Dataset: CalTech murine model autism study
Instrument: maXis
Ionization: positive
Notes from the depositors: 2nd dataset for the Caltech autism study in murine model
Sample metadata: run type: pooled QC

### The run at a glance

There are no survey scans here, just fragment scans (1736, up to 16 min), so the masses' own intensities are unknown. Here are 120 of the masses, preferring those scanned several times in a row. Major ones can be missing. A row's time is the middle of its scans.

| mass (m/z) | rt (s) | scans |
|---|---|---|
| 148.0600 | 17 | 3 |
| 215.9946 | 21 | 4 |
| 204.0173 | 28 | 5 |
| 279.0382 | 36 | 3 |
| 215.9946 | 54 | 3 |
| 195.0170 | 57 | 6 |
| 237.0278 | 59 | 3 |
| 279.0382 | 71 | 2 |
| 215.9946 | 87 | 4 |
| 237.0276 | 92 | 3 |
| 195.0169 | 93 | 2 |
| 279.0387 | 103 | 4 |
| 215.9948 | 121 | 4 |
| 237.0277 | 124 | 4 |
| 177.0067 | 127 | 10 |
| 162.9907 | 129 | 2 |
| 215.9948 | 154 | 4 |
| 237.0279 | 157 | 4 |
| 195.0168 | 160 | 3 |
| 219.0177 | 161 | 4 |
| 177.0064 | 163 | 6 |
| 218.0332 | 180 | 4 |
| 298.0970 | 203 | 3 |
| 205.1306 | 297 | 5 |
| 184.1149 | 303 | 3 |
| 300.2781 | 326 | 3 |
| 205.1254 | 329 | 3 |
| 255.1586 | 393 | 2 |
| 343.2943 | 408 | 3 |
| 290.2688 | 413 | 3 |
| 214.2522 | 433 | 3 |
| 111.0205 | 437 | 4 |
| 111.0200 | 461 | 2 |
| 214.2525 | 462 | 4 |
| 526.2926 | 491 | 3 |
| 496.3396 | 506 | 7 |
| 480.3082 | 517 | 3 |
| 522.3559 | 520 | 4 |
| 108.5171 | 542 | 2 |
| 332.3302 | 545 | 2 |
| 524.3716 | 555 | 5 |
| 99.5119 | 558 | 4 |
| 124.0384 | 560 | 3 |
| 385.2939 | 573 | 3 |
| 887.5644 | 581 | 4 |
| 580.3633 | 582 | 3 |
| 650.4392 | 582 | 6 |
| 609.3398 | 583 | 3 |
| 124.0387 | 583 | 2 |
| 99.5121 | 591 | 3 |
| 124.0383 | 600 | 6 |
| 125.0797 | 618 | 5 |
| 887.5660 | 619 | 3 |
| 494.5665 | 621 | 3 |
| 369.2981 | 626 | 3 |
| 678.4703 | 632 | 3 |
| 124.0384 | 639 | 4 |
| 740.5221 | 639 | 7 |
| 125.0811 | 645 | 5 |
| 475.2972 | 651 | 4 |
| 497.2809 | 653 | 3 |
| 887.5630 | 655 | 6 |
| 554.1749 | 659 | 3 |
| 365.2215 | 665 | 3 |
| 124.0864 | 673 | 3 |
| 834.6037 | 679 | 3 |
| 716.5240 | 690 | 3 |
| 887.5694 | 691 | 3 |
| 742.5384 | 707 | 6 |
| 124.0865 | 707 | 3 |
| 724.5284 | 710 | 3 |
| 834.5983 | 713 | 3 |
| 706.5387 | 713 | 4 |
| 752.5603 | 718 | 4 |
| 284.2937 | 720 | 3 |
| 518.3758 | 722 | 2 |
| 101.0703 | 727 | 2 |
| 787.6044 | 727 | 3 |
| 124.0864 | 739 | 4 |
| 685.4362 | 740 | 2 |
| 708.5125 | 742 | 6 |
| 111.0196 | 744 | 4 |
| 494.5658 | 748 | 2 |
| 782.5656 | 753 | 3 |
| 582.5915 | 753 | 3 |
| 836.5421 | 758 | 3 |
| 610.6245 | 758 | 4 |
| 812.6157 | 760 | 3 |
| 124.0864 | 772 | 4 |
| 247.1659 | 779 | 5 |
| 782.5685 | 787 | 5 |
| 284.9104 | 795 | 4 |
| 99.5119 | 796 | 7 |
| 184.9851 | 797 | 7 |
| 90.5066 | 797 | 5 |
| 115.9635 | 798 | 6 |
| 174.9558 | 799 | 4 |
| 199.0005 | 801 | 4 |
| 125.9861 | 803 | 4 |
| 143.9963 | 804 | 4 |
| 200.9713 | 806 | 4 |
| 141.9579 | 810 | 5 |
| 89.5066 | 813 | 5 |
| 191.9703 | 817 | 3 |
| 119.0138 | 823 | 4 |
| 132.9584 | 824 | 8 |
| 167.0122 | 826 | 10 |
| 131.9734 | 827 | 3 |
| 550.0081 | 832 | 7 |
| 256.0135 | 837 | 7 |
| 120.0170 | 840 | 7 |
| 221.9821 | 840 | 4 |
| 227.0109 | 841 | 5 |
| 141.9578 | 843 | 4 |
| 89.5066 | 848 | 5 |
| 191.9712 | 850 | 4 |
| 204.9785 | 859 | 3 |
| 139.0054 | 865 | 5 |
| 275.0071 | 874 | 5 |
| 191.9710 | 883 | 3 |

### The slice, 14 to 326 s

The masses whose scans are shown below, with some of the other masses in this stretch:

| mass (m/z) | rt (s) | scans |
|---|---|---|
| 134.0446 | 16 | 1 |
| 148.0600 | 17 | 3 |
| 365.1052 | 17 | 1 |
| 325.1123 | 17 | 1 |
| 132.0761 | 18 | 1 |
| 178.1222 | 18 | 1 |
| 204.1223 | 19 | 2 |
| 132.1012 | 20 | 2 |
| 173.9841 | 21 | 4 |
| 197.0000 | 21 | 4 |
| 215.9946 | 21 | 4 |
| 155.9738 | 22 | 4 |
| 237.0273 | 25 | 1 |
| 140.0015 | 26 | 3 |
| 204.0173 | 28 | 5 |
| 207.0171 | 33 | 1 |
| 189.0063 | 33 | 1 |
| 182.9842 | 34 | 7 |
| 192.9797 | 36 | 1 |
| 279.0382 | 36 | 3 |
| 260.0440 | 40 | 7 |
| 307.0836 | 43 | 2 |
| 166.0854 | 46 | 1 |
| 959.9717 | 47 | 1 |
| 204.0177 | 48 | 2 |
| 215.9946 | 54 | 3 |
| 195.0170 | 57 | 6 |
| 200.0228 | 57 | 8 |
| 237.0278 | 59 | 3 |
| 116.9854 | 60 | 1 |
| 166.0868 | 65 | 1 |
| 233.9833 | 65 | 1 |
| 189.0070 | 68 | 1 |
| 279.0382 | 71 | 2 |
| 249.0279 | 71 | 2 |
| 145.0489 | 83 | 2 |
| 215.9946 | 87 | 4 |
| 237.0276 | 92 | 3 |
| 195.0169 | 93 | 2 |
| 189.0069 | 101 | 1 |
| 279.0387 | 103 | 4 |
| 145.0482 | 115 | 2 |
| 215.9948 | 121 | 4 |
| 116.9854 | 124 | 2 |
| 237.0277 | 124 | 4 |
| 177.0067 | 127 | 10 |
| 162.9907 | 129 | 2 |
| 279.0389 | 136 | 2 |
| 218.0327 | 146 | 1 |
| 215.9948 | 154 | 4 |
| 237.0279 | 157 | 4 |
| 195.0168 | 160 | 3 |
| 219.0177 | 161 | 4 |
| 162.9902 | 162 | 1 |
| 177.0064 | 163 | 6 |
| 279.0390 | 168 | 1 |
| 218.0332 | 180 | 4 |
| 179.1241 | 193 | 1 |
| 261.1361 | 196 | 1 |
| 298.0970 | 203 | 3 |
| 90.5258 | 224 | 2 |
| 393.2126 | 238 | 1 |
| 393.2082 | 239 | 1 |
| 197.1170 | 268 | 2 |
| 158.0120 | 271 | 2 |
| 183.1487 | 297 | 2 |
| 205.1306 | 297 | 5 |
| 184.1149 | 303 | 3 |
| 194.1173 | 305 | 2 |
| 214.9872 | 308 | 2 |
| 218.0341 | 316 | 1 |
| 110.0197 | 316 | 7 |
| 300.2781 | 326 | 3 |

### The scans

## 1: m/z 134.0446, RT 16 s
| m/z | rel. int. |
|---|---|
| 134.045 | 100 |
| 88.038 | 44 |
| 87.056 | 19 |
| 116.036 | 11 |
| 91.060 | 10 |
[M+H]+ of C4H7NO4; best candidate, uncertain: Aspartic acid, NC(CC(=O)O)C(=O)O.
Peak assignments:
- 88.038 = C3H6NO2+
- 134.045 = precursor
Structure candidates for C4H7NO4 [M+H]+, most likely first:
- 51% Aspartic acid, NC(CC(=O)O)C(=O)O
- 10% Iminodiacetic acid, O=C(O)CNCC(=O)O
- 39% not listed

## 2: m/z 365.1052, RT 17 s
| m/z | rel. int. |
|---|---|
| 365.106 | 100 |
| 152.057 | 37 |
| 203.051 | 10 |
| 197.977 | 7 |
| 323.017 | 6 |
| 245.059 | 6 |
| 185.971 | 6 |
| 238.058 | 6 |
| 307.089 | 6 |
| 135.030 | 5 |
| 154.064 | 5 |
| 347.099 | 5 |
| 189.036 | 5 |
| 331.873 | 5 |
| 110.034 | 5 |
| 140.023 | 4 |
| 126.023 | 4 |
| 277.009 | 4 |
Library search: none. No confident formula. Losses from the precursor: C6H10O5 to 203.051.

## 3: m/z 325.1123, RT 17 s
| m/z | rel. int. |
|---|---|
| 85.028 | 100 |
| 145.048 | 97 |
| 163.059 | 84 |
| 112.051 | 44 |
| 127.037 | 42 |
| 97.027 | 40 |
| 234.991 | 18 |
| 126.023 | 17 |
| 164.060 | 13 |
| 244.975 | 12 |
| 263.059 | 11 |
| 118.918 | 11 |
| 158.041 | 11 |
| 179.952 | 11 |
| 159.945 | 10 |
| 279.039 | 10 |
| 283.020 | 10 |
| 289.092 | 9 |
Composition C12H21O10+; not identified further.
Peak assignments:
- 85.028 = C4H5O2+
- 97.027 = C5H5O2+
- 145.048 = C6H9O4+
- 163.059 = C6H11O5+
- 289.092 = C12H17O8+

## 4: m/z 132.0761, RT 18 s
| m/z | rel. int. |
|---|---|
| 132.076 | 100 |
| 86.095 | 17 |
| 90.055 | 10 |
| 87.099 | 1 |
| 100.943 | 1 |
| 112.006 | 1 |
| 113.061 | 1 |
Composition C4H10N3O2+; not identified further.

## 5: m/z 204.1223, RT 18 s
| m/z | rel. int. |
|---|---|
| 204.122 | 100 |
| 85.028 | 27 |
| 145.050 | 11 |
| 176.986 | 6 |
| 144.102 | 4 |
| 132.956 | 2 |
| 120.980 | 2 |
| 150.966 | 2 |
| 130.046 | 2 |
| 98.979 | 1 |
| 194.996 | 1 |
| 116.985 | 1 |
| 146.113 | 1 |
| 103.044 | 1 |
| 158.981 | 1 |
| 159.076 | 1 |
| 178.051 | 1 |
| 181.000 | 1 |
Composition C9H18NO4+; not identified further.
Peak assignments:
- 85.028 = C4H5O2+
- 144.102 = C7H14NO2+
- 145.050 = C6H9O4+
- 204.122 = precursor

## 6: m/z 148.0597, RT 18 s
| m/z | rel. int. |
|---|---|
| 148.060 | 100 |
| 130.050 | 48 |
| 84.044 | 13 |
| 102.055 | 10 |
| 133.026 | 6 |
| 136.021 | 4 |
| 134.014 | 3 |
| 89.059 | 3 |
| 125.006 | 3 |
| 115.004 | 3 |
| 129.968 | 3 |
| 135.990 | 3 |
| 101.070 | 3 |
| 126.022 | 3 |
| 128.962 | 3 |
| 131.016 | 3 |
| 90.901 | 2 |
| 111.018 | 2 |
[M+H]+ of C5H9NO4; best candidate, uncertain: glutamic acid, NC(CCC(=O)O)C(=O)O.
Peak assignments:
- 84.044 = C4H6NO+
- 89.059 = C4H9O2+
- 102.055 = C4H8NO2+
- 130.050 = C5H8NO3+
- 148.060 = precursor
Structure candidates for C5H9NO4 [M+H]+, most likely first:
- 57% glutamic acid, NC(CCC(=O)O)C(=O)O
- 9% 4-Hydroxyglutamate semialdehyde, NC(CC(O)C=O)C(=O)O
- 4% 4-[formyl(hydroxy)amino]butanoic acid, O=CN(O)CCCC(=O)O
- 30% not listed

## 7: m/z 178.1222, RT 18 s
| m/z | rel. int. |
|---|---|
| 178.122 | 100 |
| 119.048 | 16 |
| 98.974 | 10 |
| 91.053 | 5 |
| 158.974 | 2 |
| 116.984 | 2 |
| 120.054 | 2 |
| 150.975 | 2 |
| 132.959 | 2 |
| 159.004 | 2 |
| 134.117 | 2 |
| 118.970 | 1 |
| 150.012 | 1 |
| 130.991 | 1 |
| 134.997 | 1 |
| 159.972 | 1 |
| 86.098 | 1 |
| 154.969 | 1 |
Composition C11H16NO+; not identified further.

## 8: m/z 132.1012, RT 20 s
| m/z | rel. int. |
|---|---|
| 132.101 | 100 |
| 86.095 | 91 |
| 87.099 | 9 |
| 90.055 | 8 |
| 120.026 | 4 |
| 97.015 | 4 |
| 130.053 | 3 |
C6H14NO2+; most likely C6H13NO2 as [M+H]+. No structure assigned. Class: Carboxylic acids and derivatives.
Peak assignments:
- 86.095 = C5H12N+
- 90.055 = C3H8NO2+
- 132.101 = precursor
Structure candidates for C6H13NO2 [M+H]+, most likely first:
- 8% 2-(propylamino)propanoic acid, CCCNC(C)C(=O)O
- 8% Leucine, CC(C)CC(N)C(=O)O
- 84% not listed

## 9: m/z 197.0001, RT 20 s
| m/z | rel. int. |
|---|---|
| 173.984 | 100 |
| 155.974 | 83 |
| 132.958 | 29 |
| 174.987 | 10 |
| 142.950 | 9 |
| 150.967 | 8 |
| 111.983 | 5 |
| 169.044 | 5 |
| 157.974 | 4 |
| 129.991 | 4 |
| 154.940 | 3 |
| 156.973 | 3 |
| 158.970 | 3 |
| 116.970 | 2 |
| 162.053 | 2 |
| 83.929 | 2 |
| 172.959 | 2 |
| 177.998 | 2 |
Reads as inorganic or metal-containing ion.

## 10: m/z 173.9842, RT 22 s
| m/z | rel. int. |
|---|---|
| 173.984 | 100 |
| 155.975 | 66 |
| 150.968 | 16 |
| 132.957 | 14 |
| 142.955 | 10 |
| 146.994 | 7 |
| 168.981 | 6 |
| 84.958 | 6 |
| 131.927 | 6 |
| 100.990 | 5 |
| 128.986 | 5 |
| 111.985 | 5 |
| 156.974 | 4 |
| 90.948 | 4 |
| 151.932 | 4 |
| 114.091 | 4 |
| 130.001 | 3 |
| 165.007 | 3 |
Reads as inorganic or metal-containing ion.

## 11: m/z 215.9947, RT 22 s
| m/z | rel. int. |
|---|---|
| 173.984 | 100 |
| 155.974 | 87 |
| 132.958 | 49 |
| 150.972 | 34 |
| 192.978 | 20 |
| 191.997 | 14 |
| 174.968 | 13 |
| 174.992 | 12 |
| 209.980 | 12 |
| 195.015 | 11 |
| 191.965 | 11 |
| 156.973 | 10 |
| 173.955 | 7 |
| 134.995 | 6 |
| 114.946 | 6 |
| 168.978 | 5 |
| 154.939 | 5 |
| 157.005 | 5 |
Reads as inorganic or metal-containing ion.

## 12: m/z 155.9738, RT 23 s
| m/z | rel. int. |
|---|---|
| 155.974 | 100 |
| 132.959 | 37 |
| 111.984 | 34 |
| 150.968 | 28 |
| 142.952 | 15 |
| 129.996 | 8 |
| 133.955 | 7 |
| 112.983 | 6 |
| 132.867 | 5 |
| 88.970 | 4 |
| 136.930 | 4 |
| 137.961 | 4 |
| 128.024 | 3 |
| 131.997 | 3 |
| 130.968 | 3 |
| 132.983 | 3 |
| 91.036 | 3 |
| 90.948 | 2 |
Reads as inorganic or metal-containing ion.

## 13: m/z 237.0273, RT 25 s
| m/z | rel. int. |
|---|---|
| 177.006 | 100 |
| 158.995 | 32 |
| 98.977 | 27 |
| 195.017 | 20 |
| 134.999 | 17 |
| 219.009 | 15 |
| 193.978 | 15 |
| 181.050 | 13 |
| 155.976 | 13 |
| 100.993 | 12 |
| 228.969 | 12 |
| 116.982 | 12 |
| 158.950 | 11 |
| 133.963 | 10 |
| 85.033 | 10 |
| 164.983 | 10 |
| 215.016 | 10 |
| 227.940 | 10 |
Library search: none. No confident formula. Losses from the precursor: C2H2O to 195.017, C2H4O2 to 177.006.

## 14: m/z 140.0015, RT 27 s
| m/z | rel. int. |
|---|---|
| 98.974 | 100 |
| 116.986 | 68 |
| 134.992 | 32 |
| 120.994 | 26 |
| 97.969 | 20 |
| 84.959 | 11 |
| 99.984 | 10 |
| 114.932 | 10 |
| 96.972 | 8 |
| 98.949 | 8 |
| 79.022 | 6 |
Reads as inorganic or metal-containing ion.

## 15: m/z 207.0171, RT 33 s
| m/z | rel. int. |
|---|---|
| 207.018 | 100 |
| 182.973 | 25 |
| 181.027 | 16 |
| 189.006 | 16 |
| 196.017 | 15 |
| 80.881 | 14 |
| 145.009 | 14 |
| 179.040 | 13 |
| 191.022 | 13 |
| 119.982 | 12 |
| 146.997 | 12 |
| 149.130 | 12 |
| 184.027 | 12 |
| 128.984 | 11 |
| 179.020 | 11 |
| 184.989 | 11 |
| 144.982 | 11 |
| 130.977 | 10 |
Ion formula probably C6H8ClN2O4+. Another ion of the same compound would help confirm this.

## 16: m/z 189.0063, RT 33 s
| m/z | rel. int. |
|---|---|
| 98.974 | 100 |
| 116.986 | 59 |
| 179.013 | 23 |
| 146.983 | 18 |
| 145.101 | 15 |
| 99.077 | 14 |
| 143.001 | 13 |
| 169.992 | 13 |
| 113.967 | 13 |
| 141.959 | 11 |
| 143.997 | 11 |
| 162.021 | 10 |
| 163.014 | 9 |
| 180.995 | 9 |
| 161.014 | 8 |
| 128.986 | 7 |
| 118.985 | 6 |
C6H6ClN2O3+; most likely C6H5ClN2O3 as [M+H]+. No structure assigned. A better scan would help confirm this.
Peak assignments:
- 98.974 = C3ClN2+
- 116.986 = C3H2ClN2O+
- 128.986 = C4H2ClN2O+
- 143.001 = C5H4ClN2O+

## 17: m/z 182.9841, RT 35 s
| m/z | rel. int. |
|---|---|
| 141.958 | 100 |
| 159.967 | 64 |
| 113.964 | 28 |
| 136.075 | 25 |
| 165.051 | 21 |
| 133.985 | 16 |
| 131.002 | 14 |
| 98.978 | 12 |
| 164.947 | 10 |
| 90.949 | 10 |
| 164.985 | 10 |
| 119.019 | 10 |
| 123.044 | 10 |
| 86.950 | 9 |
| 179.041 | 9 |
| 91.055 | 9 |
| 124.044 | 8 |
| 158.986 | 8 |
Reads as inorganic or metal-containing ion.

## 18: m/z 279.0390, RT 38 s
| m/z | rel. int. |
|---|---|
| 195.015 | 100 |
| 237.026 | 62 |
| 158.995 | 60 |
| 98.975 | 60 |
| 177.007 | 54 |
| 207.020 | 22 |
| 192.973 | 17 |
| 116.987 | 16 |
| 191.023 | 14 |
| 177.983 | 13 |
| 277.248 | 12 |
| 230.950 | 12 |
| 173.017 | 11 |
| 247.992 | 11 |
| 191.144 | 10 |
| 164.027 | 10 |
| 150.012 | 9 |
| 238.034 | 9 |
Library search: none. No confident formula. Losses from the precursor: C6H10O5 to 116.987, C6H12O6 to 98.975.

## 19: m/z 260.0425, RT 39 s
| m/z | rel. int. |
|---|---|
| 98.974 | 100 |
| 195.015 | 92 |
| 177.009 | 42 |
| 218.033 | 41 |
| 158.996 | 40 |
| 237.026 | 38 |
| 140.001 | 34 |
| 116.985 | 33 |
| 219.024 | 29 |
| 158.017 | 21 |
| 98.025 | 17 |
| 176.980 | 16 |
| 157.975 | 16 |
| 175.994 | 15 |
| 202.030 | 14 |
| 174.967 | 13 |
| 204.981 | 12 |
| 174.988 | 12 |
Likely calcium adduct ion: CaC8H14NO6+. A better scan would help confirm this.

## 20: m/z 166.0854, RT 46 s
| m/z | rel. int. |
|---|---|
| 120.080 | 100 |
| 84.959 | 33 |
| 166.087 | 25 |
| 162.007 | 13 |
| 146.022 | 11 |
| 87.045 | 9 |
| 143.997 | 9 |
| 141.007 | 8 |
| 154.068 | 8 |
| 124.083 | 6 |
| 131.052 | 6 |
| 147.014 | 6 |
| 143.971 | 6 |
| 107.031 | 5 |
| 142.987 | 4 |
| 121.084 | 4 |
Phenylalanine, NC(Cc1ccccc1)C(=O)O; C9H11NO2, [M+H]+. No standard was run.
Peak assignments:
- 87.045 = C4H7O2+
- 120.080 = C8H10N+ phenylalanine immonium
- 166.087 = precursor
Structure candidates for C9H11NO2 [M+H]+, most likely first:
- 94% Phenylalanine, NC(Cc1ccccc1)C(=O)O
- 6% not listed

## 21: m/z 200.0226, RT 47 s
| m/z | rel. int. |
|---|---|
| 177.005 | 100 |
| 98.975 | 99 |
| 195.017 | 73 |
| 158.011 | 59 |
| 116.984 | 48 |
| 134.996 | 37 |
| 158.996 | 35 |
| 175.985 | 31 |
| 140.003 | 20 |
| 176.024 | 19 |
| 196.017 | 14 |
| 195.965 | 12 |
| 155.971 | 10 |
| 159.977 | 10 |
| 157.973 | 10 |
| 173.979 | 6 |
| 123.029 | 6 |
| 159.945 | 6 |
Likely calcium adduct ion: CaC6H10NO4+.

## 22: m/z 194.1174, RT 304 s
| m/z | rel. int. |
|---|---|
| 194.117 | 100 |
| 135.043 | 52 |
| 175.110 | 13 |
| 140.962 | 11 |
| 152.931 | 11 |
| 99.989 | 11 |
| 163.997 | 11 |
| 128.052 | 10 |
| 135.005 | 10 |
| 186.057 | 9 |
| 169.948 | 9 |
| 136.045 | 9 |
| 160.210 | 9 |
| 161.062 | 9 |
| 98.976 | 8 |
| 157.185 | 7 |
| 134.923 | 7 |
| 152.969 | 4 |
Ion formula probably C11H16NO2+.

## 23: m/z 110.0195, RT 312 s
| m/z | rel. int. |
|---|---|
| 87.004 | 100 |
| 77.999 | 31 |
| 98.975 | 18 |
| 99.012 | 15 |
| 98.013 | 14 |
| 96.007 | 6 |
Reads as inorganic or metal-containing ion.

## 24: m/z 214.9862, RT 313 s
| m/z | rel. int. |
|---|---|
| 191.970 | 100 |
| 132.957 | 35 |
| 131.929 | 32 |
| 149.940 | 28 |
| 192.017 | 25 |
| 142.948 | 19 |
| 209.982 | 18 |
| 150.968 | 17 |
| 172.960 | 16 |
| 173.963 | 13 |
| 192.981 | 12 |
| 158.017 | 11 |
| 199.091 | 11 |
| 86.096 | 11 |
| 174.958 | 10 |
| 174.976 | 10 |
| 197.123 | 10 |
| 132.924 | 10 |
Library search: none. No confident formula.

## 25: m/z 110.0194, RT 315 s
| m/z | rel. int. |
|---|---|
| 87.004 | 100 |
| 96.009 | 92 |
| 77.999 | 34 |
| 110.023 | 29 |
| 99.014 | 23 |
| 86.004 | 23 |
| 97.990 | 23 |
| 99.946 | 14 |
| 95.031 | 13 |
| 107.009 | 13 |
Reads as inorganic or metal-containing ion.

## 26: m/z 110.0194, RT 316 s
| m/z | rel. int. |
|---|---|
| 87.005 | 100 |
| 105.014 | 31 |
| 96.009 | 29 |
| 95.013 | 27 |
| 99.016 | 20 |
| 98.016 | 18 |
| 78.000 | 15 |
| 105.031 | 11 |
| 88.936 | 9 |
Reads as inorganic or metal-containing ion. A better scan would help confirm this.

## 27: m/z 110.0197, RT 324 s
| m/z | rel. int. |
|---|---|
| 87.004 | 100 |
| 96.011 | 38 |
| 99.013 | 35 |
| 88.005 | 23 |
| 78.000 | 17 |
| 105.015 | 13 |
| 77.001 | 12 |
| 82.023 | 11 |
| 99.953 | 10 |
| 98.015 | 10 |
Reads as inorganic or metal-containing ion.

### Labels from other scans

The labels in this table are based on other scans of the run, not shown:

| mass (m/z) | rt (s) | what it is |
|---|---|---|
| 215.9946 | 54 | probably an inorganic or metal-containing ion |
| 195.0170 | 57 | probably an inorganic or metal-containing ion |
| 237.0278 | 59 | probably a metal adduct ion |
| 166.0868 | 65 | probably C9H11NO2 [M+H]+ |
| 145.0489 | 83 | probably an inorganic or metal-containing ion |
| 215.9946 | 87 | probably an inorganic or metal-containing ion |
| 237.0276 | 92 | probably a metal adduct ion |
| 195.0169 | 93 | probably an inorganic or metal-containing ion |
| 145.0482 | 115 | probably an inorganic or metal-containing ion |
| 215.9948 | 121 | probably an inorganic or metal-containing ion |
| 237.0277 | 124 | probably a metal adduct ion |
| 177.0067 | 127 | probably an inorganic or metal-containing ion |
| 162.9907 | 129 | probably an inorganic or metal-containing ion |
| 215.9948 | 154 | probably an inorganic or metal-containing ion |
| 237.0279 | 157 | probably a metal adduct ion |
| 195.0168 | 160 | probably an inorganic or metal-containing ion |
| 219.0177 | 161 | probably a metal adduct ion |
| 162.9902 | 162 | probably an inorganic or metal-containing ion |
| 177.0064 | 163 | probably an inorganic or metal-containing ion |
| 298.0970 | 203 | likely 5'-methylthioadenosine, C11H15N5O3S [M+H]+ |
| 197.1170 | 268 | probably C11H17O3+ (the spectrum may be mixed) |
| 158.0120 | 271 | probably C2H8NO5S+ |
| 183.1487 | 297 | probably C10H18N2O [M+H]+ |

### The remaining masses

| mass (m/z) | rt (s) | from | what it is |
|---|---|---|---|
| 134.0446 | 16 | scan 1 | tentatively Aspartic acid, C4H7NO4 [M+H]+ |
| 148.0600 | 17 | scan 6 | tentatively glutamic acid, C5H9NO4 [M+H]+ |
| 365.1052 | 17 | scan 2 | not assigned |
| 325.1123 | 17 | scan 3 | C12H21O10+ |
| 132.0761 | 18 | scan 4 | probably C4H10N3O2+ |
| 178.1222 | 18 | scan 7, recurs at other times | probably C11H16NO+ (perhaps background, or a peak's tail) |
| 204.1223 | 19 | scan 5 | C9H18NO4+ |
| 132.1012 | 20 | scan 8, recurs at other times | probably C6H13NO2 [M+H]+ (perhaps background, or a peak's tail) |
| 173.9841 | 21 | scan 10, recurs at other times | probably an inorganic or metal-containing ion (perhaps background, or a peak's tail) |
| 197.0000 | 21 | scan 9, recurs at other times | probably an inorganic or metal-containing ion (perhaps background, or a peak's tail) |
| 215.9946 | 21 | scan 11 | probably an inorganic or metal-containing ion |
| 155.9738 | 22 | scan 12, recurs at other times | probably an inorganic or metal-containing ion (perhaps background, or a peak's tail) |
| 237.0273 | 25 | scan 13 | not assigned |
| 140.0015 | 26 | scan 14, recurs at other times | probably an inorganic or metal-containing ion (perhaps background, or a peak's tail) |
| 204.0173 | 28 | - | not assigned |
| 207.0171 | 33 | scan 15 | tentatively C6H8ClN2O4+ |
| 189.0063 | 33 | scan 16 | probably C6H5ClN2O3 [M+H]+ |
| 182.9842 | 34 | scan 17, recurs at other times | probably an inorganic or metal-containing ion (perhaps background, or a peak's tail) |
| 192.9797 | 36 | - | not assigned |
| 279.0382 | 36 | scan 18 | not assigned |
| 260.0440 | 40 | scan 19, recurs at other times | probably a calcium adduct ion (perhaps background, or a peak's tail) |
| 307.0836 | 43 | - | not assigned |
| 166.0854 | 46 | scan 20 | Phenylalanine, C9H11NO2 [M+H]+ |
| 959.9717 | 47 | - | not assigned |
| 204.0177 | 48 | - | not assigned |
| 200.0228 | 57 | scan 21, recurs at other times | probably a calcium adduct ion (perhaps background, or a peak's tail) |
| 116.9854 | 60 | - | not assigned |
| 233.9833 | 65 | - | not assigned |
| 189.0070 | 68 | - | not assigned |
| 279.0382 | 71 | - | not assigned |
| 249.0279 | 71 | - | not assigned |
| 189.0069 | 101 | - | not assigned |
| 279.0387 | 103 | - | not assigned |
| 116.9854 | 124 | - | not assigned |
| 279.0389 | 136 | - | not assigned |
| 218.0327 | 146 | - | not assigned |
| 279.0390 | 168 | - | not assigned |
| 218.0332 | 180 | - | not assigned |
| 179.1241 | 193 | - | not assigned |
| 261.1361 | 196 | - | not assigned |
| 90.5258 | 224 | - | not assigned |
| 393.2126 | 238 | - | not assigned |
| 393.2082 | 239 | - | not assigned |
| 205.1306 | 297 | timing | probably [M+Na]+ of the molecule that gives 183.1487 (C10H18N2O) |
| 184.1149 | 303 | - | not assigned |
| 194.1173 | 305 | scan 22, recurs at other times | tentatively C11H16NO2+ (perhaps background, or a peak's tail) |
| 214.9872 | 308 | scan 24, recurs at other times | not assigned (perhaps background, or a peak's tail) |
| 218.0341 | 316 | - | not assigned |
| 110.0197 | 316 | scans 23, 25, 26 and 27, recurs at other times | probably an inorganic or metal-containing ion (perhaps background, or a peak's tail) |
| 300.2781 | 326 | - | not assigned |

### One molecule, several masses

- At 297 s, 2 masses probably come from one molecule, C10H18N2O: 183.1487 [M+H]+ and 205.1306 [M+Na]+.